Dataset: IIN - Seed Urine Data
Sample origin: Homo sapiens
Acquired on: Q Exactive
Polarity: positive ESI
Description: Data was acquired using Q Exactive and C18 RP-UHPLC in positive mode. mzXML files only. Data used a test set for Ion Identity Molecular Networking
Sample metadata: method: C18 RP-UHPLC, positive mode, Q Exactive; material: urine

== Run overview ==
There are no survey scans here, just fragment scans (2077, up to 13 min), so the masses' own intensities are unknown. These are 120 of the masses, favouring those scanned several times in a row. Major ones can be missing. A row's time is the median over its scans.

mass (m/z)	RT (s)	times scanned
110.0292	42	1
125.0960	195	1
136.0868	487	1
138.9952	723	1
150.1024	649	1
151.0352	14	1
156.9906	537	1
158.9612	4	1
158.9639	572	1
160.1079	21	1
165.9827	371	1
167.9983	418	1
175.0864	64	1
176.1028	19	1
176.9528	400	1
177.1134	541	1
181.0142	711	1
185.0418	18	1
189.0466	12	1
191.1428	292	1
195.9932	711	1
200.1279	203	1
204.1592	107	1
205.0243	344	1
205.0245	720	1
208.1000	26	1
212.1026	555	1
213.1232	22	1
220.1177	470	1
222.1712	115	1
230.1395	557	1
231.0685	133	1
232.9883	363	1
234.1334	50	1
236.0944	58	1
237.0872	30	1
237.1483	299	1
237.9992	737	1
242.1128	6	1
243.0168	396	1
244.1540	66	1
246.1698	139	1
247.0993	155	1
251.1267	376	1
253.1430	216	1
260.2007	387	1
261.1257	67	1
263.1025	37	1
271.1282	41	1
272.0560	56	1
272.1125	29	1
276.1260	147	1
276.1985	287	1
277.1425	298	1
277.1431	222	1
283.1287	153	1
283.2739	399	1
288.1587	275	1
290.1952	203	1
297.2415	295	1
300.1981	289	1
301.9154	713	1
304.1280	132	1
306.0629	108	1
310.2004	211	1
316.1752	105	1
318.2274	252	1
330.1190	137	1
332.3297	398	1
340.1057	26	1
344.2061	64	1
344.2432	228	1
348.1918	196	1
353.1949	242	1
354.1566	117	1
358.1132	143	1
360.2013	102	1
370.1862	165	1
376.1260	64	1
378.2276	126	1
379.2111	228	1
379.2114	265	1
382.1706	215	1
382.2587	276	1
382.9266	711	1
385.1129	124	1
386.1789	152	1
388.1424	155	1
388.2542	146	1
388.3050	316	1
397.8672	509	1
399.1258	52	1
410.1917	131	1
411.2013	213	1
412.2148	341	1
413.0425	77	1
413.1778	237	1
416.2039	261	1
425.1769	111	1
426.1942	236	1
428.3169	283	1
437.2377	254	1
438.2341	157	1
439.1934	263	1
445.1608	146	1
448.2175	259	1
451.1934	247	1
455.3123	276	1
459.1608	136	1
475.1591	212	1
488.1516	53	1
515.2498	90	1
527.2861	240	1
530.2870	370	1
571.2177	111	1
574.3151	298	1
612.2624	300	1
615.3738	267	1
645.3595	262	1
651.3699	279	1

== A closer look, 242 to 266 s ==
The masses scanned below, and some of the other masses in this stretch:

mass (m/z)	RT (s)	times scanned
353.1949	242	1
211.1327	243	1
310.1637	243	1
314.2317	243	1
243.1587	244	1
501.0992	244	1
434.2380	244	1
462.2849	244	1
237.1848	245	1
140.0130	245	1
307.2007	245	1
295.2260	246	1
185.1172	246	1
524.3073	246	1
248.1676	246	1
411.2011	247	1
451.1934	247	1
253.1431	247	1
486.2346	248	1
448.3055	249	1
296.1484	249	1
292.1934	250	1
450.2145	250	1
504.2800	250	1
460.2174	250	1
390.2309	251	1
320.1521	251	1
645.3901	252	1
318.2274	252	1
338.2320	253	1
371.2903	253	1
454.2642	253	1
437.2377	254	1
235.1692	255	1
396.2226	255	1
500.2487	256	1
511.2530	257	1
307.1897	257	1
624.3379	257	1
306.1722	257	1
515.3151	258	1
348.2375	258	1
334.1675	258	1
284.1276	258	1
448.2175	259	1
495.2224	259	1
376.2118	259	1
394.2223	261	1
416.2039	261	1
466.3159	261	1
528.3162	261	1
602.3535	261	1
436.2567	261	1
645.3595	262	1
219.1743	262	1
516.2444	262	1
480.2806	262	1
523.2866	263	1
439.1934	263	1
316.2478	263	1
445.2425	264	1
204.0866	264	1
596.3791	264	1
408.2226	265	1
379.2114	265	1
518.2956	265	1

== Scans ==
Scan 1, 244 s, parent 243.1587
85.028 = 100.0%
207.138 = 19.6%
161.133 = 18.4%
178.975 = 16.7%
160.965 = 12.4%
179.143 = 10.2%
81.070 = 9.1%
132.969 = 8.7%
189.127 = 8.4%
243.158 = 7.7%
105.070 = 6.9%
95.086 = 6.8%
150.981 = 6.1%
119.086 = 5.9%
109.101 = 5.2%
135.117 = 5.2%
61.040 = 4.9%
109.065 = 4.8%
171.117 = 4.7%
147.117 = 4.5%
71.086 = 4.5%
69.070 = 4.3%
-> C13H23O4+; most likely C13H22O4 as [M+H]+. No structure assigned. Estimated probability 0.77.
Assigned peaks:
  69.070 C5H9+
  71.086 C5H11+
  81.070 C6H9+
  85.028 C4H5O2+
  95.086 C7H11+
  105.070 C8H9+
  109.065 C7H9O+
  109.101 C8H13+
  119.086 C9H11+
  135.117 C10H15+
  147.117 C11H15+
  161.133 C12H17+
  171.117 C13H15+
  179.143 C12H19O+
  189.127 C13H17O+
  207.138 C13H19O2+
  243.158 precursor

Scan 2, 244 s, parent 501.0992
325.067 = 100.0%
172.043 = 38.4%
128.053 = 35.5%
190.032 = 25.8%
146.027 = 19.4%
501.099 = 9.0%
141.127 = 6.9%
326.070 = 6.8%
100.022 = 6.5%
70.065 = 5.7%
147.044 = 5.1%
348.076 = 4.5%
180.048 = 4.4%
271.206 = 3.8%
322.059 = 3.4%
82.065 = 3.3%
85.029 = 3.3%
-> Best ion formula, uncertain: C20H25N2O9S2+. Estimated probability 0.84.
Assigned peaks:
  70.065 C4H8N+
  100.022 C4H6NS+
  128.053 C6H10NS+
  141.127 C9H17O+
  146.027 C5H8NO2S+
  147.044 C9H7O2+
  172.043 C7H10NO2S+
  180.048 C9H10NOS+
  190.032 C10H8NOS+
  325.067 C14H17N2O3S2+
  348.076 C13H18NO8S+
  501.099 precursor

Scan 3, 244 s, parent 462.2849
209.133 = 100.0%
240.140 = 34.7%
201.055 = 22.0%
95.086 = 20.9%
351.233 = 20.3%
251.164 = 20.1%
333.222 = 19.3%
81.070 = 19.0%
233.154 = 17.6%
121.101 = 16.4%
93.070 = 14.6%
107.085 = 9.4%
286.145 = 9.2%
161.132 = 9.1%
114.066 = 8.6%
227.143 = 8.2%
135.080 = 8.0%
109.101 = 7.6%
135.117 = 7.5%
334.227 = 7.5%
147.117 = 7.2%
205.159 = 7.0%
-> By mass alone: 161.132 C12H17+, 147.117 C11H15+, 135.117 C10H15+, 121.101 C9H13+, 109.101 C8H13+, 107.085 C8H11+, 95.086 C7H11+, 93.070 C7H9+, 81.070 C6H9+. Formula: undetermined. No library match.

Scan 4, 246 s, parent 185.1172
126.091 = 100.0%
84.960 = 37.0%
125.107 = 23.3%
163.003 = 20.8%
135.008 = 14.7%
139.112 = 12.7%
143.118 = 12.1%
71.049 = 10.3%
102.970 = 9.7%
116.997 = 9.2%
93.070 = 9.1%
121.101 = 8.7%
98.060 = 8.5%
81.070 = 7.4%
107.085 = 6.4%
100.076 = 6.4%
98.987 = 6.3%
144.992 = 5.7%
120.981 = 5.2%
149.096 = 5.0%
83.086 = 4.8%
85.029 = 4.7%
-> Best ion formula, uncertain: C10H17O3+. Some main peaks are unassigned, so the spectrum may be mixed.

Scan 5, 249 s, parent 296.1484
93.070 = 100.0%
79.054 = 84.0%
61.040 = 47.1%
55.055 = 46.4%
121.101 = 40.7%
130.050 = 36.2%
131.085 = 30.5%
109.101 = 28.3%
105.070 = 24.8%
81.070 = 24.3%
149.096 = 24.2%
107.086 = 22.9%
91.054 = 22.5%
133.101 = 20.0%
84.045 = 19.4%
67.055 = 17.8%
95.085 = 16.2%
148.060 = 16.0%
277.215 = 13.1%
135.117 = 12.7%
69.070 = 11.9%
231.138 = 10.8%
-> C15H22NO5+; most likely C15H21NO5 as [M+H]+. No structure assigned. Estimated probability 0.89. Likely class: Carboxylic acids and derivatives.
Assigned peaks:
  55.055 C4H7+
  67.055 C5H7+
  69.070 C5H9+
  79.054 C6H7+
  81.070 C6H9+
  84.045 C4H6NO+
  91.054 C7H7+
  93.070 C7H9+
  95.085 C7H11+
  105.070 C8H9+
  107.086 C8H11+
  109.101 C8H13+
  121.101 C9H13+
  130.050 C5H8NO3+
  131.085 C10H11+
  133.101 C10H13+
  135.117 C10H15+
  148.060 C5H10NO4+
  149.096 C10H13O+

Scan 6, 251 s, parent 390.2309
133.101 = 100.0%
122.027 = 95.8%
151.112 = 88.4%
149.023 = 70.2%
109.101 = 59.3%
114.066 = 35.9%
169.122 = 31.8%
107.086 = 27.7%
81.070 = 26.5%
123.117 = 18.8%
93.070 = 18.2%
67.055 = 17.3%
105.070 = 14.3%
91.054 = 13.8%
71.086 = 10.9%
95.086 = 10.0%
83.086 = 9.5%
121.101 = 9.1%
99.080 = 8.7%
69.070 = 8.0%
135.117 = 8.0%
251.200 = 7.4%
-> Best ion formula, uncertain: C19H36NO5S+. Another ion of the same compound would help confirm this. Estimated probability 0.63.
Assigned peaks:
  67.055 C5H7+
  69.070 C5H9+
  71.086 C5H11+
  81.070 C6H9+
  83.086 C6H11+
  91.054 C7H7+
  93.070 C7H9+
  95.086 C7H11+
  99.080 C6H11O+
  105.070 C8H9+
  107.086 C8H11+
  109.101 C8H13+
  121.101 C9H13+
  122.027 C3H8NO2S+
  123.117 C9H15+
  133.101 C10H13+
  135.117 C10H15+
  149.023 C8H5O3+
  151.112 C10H15O+
  169.122 C10H17O2+
  251.200 C16H27O2+

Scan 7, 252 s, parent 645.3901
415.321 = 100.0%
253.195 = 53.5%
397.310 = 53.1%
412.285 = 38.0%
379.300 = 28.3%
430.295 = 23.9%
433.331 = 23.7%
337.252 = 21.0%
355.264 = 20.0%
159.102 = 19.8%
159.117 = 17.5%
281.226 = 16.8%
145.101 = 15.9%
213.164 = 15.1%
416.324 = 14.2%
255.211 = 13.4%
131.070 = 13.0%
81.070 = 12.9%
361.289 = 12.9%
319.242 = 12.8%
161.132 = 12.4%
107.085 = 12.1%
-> By mass alone: 161.132 C12H17+, 159.117 C12H15+, 159.102 C8H15O3+, 145.101 C11H13+, 131.070 C6H11O3+, 107.085 C8H11+, 81.070 C6H9+. Formula: undetermined. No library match.

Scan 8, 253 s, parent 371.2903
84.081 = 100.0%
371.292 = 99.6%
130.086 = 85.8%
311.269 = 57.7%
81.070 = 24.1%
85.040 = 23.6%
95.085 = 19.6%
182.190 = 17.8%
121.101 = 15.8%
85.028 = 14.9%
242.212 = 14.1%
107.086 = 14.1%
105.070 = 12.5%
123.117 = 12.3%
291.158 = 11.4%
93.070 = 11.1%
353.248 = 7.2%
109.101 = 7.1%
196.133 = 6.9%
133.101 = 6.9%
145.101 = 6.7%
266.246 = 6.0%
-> C20H39N2O4+; most likely C20H38N2O4 as [M+H]+. No structure assigned. Estimated probability 0.76. Likely class: Carboxylic acids and derivatives.
Assigned peaks:
  81.070 C6H9+
  84.081 C5H10N+
  85.028 C4H5O2+
  85.040 C3H5N2O+
  93.070 C7H9+
  95.085 C7H11+
  105.070 C8H9+
  107.086 C8H11+
  109.101 C8H13+
  121.101 C9H13+
  123.117 C9H15+
  130.086 C6H12NO2+
  133.101 C10H13+
  145.101 C11H13+
  182.190 C12H24N+
  196.133 C11H18NO2+
  242.212 C14H28NO2+
  311.269 C18H35N2O2+
  371.292 precursor

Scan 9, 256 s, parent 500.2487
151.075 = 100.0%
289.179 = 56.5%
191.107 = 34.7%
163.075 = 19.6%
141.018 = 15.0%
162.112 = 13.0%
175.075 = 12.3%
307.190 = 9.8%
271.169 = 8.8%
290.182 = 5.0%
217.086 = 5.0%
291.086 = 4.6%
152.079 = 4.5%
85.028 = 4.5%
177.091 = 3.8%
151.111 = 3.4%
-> C24H38NO10+; most likely C24H34O10 as [M+NH4]+. No structure assigned. Estimated probability 0.99.
Assigned peaks:
  85.028 C4H5O2+
  141.018 C6H5O4+
  151.075 C9H11O2+
  162.112 C7H16NO3+
  163.075 C10H11O2+
  175.075 C11H11O2+
  191.107 C12H15O2+
  217.086 C13H13O3+
  271.169 C18H23O2+
  289.179 C18H25O3+
  307.190 C18H27O4+

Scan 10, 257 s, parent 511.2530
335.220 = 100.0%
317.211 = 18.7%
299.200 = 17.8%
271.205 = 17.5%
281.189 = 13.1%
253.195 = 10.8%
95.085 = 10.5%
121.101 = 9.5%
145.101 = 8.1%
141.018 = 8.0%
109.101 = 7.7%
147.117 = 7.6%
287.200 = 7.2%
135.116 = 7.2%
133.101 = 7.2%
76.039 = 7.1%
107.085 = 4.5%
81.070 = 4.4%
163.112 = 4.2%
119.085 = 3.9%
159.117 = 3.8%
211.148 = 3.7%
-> C26H39O10+; most likely C26H38O10 as [M+H]+. No structure assigned. Estimated probability 0.95.
Assigned peaks:
  81.070 C6H9+
  95.085 C7H11+
  107.085 C8H11+
  109.101 C8H13+
  121.101 C9H13+
  133.101 C10H13+
  135.116 C10H15+
  141.018 C6H5O4+
  145.101 C11H13+
  147.117 C11H15+
  163.112 C11H15O+
  253.195 C19H25+
  271.205 C19H27O+
  281.189 C20H25O+
  287.200 C19H27O2+
  299.200 C20H27O2+
  317.211 C20H29O3+
  335.220 C20H31O4+

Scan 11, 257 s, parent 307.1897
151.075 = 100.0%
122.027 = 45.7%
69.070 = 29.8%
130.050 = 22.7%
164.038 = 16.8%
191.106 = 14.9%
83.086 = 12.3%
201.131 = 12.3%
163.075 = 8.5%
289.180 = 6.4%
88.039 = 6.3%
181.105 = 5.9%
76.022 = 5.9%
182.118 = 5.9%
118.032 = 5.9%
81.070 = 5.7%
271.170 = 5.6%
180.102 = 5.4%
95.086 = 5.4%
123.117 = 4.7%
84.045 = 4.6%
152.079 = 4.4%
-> C18H27O4+; most likely C18H26O4 as [M+H]+. No structure assigned. Estimated probability 0.92.
Assigned peaks:
  69.070 C5H9+
  81.070 C6H9+
  83.086 C6H11+
  95.086 C7H11+
  123.117 C9H15+
  151.075 C9H11O2+
  163.075 C10H11O2+
  191.106 C12H15O2+
  271.170 C18H23O2+
  289.180 C18H25O3+
Candidates for C18H26O4 [M+H]+, with the chance of each:
  5'-Carboxy-gamma-chromanol, Cc1c(O)cc2c(c1C)OC(C)(CCCC(C)C(=O)O)CC2 (43%)
  other (57%)

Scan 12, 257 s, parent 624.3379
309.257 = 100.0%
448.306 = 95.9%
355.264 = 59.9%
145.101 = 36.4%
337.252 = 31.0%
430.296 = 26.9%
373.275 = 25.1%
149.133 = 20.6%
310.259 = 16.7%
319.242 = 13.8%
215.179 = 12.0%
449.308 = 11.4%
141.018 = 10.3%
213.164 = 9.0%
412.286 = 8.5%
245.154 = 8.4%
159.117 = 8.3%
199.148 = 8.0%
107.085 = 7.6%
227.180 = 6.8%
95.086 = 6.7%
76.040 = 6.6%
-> C32H50NO11+; most likely C32H49NO11 as [M+H]+. No structure assigned. Estimated probability 0.94. Likely class: Steroids and steroid derivatives.
Assigned peaks:
  76.040 C2H6NO2+
  95.086 C7H11+
  107.085 C8H11+
  141.018 C6H5O4+
  145.101 C11H13+
  149.133 C11H17+
  159.117 C12H15+
  199.148 C15H19+
  213.164 C16H21+
  215.179 C16H23+
  227.180 C17H23+
  245.154 C16H21O2+
  309.257 C23H33+
  319.242 C24H31+
  337.252 C24H33O+
  355.264 C24H35O2+
  373.275 C24H37O3+
  412.286 C26H38NO3+
  430.296 C26H40NO4+
  448.306 C26H42NO5+

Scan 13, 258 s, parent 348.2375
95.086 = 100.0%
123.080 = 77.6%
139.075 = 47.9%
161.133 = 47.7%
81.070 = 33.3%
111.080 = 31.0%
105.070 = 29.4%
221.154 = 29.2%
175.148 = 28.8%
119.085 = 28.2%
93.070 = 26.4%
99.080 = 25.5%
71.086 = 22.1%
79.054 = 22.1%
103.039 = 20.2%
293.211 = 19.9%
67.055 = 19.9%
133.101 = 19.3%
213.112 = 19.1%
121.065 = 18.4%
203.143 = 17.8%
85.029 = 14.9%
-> C17H34NO6+; most likely C17H30O6 as [M+NH4]+. No structure assigned. Estimated probability 0.96.
Assigned peaks:
  67.055 C5H7+
  71.086 C5H11+
  79.054 C6H7+
  81.070 C6H9+
  85.029 C4H5O2+
  93.070 C7H9+
  95.086 C7H11+
  99.080 C6H11O+
  103.039 C4H7O3+
  105.070 C8H9+
  111.080 C7H11O+
  119.085 C9H11+
  121.065 C8H9O+
  123.080 C8H11O+
  133.101 C10H13+
  139.075 C8H11O2+
  161.133 C12H17+
  175.148 C13H19+
  203.143 C14H19O+
  221.154 C14H21O2+

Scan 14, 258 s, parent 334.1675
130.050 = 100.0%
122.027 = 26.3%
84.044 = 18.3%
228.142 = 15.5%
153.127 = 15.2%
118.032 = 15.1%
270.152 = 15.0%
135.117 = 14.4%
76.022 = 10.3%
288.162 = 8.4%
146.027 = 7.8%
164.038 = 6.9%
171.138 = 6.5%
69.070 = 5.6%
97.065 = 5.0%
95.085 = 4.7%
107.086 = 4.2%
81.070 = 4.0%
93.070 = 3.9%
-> Best ion formula, uncertain: C15H28NO5S+. Estimated probability 0.63.
Assigned peaks:
  69.070 C5H9+
  76.022 C2H6NS+
  81.070 C6H9+
  84.044 C4H6NO+
  95.085 C7H11+
  97.065 C6H9O+
  107.086 C8H11+
  118.032 C4H8NOS+
  122.027 C3H8NO2S+
  130.050 C5H8NO3+
  135.117 C10H15+
  146.027 C5H8NO2S+
  153.127 C10H17O+
  164.038 C5H10NO3S+
  171.138 C10H19O2+
  228.142 C12H22NOS+
  270.152 C14H24NO2S+
  288.162 C14H26NO3S+

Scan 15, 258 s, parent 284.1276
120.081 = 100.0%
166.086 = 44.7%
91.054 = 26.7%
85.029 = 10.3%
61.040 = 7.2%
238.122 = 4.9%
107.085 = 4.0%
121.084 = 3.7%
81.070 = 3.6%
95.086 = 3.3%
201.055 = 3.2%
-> [M+H]+ of C17H17NO3; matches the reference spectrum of O=C(Cc1ccccc1)NC(Cc1ccccc1)C(=O)O. Class: Organic acids and derivatives / Carboxylic acids and derivatives.
Assigned peaks:
  91.054 C7H7+ benzyl/tropylium
  120.081 C8H10N+ phenylalanine immonium
  166.086 C9H12NO2+
  238.122 C16H16NO+

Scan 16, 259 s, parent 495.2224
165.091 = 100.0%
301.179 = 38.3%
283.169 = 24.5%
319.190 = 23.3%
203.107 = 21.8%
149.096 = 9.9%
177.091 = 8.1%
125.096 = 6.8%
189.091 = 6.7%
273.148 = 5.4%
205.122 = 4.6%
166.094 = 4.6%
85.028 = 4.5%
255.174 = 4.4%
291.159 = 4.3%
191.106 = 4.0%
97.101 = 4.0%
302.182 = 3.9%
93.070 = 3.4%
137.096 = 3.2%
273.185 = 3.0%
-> Composition C25H35O10+; not identified further. Estimated probability 0.94.
Assigned peaks:
  85.028 C4H5O2+
  125.096 C8H13O+
  149.096 C10H13O+
  165.091 C10H13O2+
  177.091 C11H13O2+
  189.091 C12H13O2+
  191.106 C12H15O2+
  203.107 C13H15O2+
  205.122 C13H17O2+
  255.174 C18H23O+
  273.148 C17H21O3+
  283.169 C19H23O2+
  291.159 C17H23O4+
  301.179 C19H25O3+
  319.190 C19H27O4+

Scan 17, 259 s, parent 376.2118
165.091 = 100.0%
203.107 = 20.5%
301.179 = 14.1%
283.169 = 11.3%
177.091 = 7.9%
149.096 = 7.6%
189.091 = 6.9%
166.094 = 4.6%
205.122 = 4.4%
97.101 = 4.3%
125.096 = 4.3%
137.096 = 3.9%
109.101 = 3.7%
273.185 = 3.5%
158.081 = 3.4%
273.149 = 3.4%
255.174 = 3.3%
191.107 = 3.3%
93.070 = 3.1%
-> Composition C21H30NO5+; not identified further. Estimated probability 0.96.
Assigned peaks:
  97.101 C7H13+
  125.096 C8H13O+
  149.096 C10H13O+
  165.091 C10H13O2+
  177.091 C11H13O2+
  189.091 C12H13O2+
  203.107 C13H15O2+
  205.122 C13H17O2+
  283.169 C19H23O2+
  301.179 C19H25O3+

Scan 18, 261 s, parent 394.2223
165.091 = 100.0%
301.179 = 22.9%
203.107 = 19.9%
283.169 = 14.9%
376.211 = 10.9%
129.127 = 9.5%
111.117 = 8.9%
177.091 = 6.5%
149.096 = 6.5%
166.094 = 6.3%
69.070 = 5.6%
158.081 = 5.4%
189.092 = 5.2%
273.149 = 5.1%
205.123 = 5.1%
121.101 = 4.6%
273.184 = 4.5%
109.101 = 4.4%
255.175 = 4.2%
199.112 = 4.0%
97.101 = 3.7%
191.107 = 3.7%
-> C21H32NO6+; most likely C21H31NO6 as [M+H]+. No structure assigned. Estimated probability 0.87.
Assigned peaks:
  69.070 C5H9+
  109.101 C8H13+
  111.117 C8H15+
  121.101 C9H13+
  129.127 C8H17O+
  149.096 C10H13O+
  158.081 C7H12NO3+
  165.091 C10H13O2+
  177.091 C11H13O2+
  189.092 C12H13O2+
  199.112 C14H15O+
  203.107 C13H15O2+
  205.123 C13H17O2+
  255.175 C18H23O+
  273.149 C17H21O3+
  273.184 C18H25O2+
  283.169 C19H23O2+
  301.179 C19H25O3+
  376.211 C21H30NO5+

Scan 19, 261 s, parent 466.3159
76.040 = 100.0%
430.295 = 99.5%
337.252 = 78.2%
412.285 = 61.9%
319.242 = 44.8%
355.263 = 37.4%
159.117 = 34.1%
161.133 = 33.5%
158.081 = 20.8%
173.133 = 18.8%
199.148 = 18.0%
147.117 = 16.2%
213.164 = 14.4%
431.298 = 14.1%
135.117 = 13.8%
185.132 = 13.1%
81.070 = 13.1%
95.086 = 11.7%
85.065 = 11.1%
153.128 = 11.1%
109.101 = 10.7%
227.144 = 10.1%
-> Tentatively glycohyocholic acid, CC(CCC(=O)NCC(=O)O)C1CCC2C3C(O)C(O)C4CC(O)CCC4(C)C3CCC12C (C26H43NO6, [M+H]+). Estimated probability 0.69. Likely class: Steroids and steroid derivatives.
Assigned peaks:
  76.040 C2H6NO2+
  81.070 C6H9+
  85.065 C5H9O+
  95.086 C7H11+
  109.101 C8H13+
  135.117 C10H15+
  147.117 C11H15+
  153.128 C10H17O+
  158.081 C7H12NO3+
  159.117 C12H15+
  161.133 C12H17+
  173.133 C13H17+
  185.132 C14H17+
  199.148 C15H19+
  213.164 C16H21+
  227.144 C16H19O+
  319.242 C24H31+
  337.252 C24H33O+
  355.263 C24H35O2+
  412.285 C26H38NO3+
  430.295 C26H40NO4+
Candidates for C26H43NO6 [M+H]+, with the chance of each:
  glycohyocholic acid, CC(CCC(=O)NCC(=O)O)C1CCC2C3C(O)C(O)C4CC(O)CCC4(C)C3CCC12C (69%)
  other (31%)

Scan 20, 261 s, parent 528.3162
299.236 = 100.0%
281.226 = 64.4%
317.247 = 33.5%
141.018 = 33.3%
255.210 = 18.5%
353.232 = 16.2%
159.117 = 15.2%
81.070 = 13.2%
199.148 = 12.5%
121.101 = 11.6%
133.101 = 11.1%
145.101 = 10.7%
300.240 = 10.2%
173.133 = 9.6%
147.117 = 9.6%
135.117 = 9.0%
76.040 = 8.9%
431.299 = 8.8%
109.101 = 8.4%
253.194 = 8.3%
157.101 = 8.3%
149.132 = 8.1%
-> C27H46NO9+; most likely C27H42O9 as [M+NH4]+. No structure assigned. Estimated probability 0.98. Likely class: Steroids and steroid derivatives.
Assigned peaks:
  81.070 C6H9+
  109.101 C8H13+
  121.101 C9H13+
  133.101 C10H13+
  135.117 C10H15+
  141.018 C6H5O4+
  145.101 C11H13+
  147.117 C11H15+
  149.132 C11H17+
  157.101 C12H13+
  159.117 C12H15+
  173.133 C13H17+
  199.148 C15H19+
  253.194 C19H25+
  255.210 C19H27+
  281.226 C21H29+
  299.236 C21H31O+
  317.247 C21H33O2+
  353.232 C20H33O5+
  431.299 C23H43O7+

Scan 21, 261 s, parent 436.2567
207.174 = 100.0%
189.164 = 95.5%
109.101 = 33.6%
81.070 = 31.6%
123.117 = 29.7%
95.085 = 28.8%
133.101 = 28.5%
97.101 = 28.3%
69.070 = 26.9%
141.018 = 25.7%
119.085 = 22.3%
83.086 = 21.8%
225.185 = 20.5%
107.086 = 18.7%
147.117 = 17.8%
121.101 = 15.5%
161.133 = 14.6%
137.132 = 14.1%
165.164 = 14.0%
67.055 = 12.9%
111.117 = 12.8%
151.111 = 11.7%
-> C20H38NO9+; most likely C20H34O9 as [M+NH4]+. No structure assigned. Estimated probability 0.95.
Assigned peaks:
  67.055 C5H7+
  69.070 C5H9+
  81.070 C6H9+
  83.086 C6H11+
  95.085 C7H11+
  97.101 C7H13+
  107.086 C8H11+
  109.101 C8H13+
  111.117 C8H15+
  119.085 C9H11+
  121.101 C9H13+
  123.117 C9H15+
  133.101 C10H13+
  137.132 C10H17+
  141.018 C6H5O4+
  147.117 C11H15+
  151.111 C10H15O+
  161.133 C12H17+
  165.164 C12H21+
  189.164 C14H21+
  207.174 C14H23O+
  225.185 C14H25O2+

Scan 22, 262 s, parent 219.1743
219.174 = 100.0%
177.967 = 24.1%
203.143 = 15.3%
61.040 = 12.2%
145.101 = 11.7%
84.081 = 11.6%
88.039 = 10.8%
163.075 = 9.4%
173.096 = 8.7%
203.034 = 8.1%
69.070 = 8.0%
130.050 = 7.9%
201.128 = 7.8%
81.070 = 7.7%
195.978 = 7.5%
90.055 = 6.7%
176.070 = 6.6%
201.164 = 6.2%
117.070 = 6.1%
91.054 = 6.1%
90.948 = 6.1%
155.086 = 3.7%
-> Precursor loses H2O to 201.164. By mass alone: 145.101 C11H13+, 117.070 C9H9+, 91.054 C7H7+, 81.070 C6H9+, 69.070 C5H9+. Formula: undetermined. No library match.

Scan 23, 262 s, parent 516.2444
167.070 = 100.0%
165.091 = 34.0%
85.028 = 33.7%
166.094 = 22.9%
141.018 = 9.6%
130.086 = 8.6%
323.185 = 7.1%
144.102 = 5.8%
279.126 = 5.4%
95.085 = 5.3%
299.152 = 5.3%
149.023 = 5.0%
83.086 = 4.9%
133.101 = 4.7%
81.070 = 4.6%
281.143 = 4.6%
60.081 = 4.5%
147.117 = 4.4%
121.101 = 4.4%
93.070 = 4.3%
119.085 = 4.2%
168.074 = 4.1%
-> By mass alone: 144.102 C7H14NO2+, 130.086 C6H12NO2+, 95.085 C7H11+, 85.028 C4H5O2+. Formula: undetermined. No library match.

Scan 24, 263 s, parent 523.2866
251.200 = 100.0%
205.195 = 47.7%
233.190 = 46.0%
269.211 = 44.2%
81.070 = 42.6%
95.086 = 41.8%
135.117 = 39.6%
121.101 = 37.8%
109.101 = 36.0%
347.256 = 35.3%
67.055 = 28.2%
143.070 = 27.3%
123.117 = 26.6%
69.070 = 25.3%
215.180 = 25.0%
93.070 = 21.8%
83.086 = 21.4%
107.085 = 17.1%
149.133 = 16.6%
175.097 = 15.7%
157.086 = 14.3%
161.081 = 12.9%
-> C23H43N2O11+; most likely C23H39NO11 as [M+NH4]+. No structure assigned. Estimated probability 0.77.
Assigned peaks:
  67.055 C5H7+
  69.070 C5H9+
  81.070 C6H9+
  83.086 C6H11+
  93.070 C7H9+
  95.086 C7H11+
  107.085 C8H11+
  109.101 C8H13+
  121.101 C9H13+
  123.117 C9H15+
  135.117 C10H15+
  143.070 C7H11O3+
  149.133 C11H17+
  157.086 C8H13O3+
  161.081 C7H13O4+
  175.097 C8H15O4+
  205.195 C15H25+
  215.180 C16H23+
  233.190 C16H25O+
  251.200 C16H27O2+
  269.211 C16H29O3+
  347.256 C17H35N2O5+

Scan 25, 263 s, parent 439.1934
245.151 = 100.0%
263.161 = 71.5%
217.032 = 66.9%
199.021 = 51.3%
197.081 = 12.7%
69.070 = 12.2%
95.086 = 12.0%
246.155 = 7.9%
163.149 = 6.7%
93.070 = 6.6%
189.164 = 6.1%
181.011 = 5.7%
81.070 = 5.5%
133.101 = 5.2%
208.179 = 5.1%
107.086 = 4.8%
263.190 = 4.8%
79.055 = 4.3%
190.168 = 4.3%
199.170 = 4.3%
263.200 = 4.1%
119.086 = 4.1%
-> C20H32NaO9+; most likely C20H32O9 as [M+Na]+. No structure assigned. Estimated probability 0.92.
Assigned peaks:
  69.070 C5H9+
  79.055 C6H7+
  81.070 C6H9+
  93.070 C7H9+
  95.086 C7H11+
  107.086 C8H11+
  119.086 C9H11+
  133.101 C10H13+
  163.149 C12H19+
  181.011 C6H6NaO5+
  189.164 C14H21+
  197.081 C10H13O4+
  199.021 C6H8NaO6+
  199.170 C12H23O2+
  217.032 C6H10NaO7+
  245.151 C14H22NaO2+
  263.161 C14H24NaO3+
  263.200 C17H27O2+

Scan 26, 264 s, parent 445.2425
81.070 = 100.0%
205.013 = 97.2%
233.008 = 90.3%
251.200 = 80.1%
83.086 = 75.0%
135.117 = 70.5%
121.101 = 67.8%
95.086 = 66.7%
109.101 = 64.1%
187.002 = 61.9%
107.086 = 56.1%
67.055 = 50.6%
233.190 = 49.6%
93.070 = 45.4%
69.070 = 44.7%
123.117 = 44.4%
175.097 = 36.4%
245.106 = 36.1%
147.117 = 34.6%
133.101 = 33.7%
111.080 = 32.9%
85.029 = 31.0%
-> Composition C22H37O9+; not identified further. Estimated probability 0.96.
Assigned peaks:
  67.055 C5H7+
  69.070 C5H9+
  81.070 C6H9+
  83.086 C6H11+
  85.029 C4H5O2+
  93.070 C7H9+
  95.086 C7H11+
  107.086 C8H11+
  109.101 C8H13+
  111.080 C7H11O+
  121.101 C9H13+
  123.117 C9H15+
  133.101 C10H13+
  135.117 C10H15+
  147.117 C11H15+
  175.097 C8H15O4+
  233.190 C16H25O+
  251.200 C16H27O2+

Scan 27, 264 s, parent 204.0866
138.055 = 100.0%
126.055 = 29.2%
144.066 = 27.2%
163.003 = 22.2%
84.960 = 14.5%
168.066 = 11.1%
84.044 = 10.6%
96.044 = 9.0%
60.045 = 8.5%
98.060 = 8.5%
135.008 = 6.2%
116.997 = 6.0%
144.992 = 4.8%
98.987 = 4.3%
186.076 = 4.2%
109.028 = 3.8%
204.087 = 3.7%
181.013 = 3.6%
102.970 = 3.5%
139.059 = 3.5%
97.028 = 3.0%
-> Composition C8H14NO5+; not identified further. Estimated probability 1.00. Likely class: Organooxygen compounds.
Assigned peaks:
  60.045 C2H6NO+
  84.044 C4H6NO+
  96.044 C5H6NO+
  98.060 C5H8NO+
  126.055 C6H8NO2+
  138.055 C7H8NO2+
  144.066 C6H10NO3+
  168.066 C8H10NO3+
  186.076 C8H12NO4+
  204.087 precursor

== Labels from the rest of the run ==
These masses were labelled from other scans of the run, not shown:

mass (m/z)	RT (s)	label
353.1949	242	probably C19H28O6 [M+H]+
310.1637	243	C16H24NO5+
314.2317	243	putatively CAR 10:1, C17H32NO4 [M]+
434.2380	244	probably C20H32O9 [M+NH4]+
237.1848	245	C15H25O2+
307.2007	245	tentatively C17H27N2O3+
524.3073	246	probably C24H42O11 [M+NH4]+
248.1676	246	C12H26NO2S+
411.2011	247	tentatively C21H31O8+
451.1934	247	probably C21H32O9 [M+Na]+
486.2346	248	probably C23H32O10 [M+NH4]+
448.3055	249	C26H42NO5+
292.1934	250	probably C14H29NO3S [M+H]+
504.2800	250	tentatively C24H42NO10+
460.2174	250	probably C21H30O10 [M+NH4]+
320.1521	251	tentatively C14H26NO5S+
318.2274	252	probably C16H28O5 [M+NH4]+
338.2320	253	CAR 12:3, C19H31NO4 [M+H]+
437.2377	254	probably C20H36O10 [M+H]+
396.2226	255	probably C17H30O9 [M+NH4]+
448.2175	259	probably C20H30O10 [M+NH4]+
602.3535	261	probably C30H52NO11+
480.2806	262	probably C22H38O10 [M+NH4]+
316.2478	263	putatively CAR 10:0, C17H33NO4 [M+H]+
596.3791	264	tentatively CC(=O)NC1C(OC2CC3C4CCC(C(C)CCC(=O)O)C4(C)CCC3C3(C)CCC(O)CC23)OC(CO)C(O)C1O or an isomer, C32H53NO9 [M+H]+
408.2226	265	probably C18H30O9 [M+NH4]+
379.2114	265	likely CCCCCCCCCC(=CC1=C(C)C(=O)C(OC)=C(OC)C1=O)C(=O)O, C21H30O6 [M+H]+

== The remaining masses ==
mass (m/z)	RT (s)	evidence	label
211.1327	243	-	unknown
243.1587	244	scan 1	probably C13H22O4 [M+H]+
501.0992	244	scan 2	tentatively C20H25N2O9S2+
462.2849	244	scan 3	unknown
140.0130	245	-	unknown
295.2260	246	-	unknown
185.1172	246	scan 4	tentatively C10H17O3+ (the spectrum may be mixed)
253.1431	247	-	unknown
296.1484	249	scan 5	probably C15H21NO5 [M+H]+
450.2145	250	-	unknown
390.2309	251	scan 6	tentatively C19H36NO5S+
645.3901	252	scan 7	unknown
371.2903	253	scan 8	probably C20H38N2O4 [M+H]+
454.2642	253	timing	probably [M+NH4]+ of the molecule that gives 437.2377 (C20H36O10)
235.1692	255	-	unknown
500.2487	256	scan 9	probably C24H34O10 [M+NH4]+
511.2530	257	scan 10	probably C26H38O10 [M+H]+
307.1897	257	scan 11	probably C18H26O4 [M+H]+
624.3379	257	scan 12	probably C32H49NO11 [M+H]+
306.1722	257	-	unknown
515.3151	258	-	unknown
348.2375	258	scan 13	probably C17H30O6 [M+NH4]+
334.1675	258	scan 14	tentatively C15H28NO5S+
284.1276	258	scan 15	putatively O=C(Cc1ccccc1)NC(Cc1ccccc1)C(=O)O, C17H17NO3 [M+H]+
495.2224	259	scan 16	C25H35O10+
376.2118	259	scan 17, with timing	probably [M+H-H2O]+ of the molecule that gives 394.2223 (C21H31NO6)
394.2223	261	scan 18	probably C21H31NO6 [M+H]+
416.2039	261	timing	probably [M+Na]+ of the molecule that gives 394.2223 (C21H31NO6)
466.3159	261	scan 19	tentatively glycohyocholic acid, C26H43NO6 [M+H]+
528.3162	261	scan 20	probably C27H42O9 [M+NH4]+
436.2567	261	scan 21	probably C20H34O9 [M+NH4]+
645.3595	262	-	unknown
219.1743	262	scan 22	unknown
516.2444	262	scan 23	unknown
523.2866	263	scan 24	probably C23H39NO11 [M+NH4]+
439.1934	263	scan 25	probably C20H32O9 [M+Na]+
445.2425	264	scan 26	C22H37O9+
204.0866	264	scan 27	C8H14NO5+
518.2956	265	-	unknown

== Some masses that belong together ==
- At 254 s, 2 masses probably come from one molecule, C20H36O10: 437.2377 [M+H]+ and 454.2642 [M+NH4]+.
- At 261 s, 3 masses probably come from one molecule, C21H31NO6: 394.2223 [M+H]+, 416.2039 [M+Na]+ and 376.2118 [M+H-H2O]+.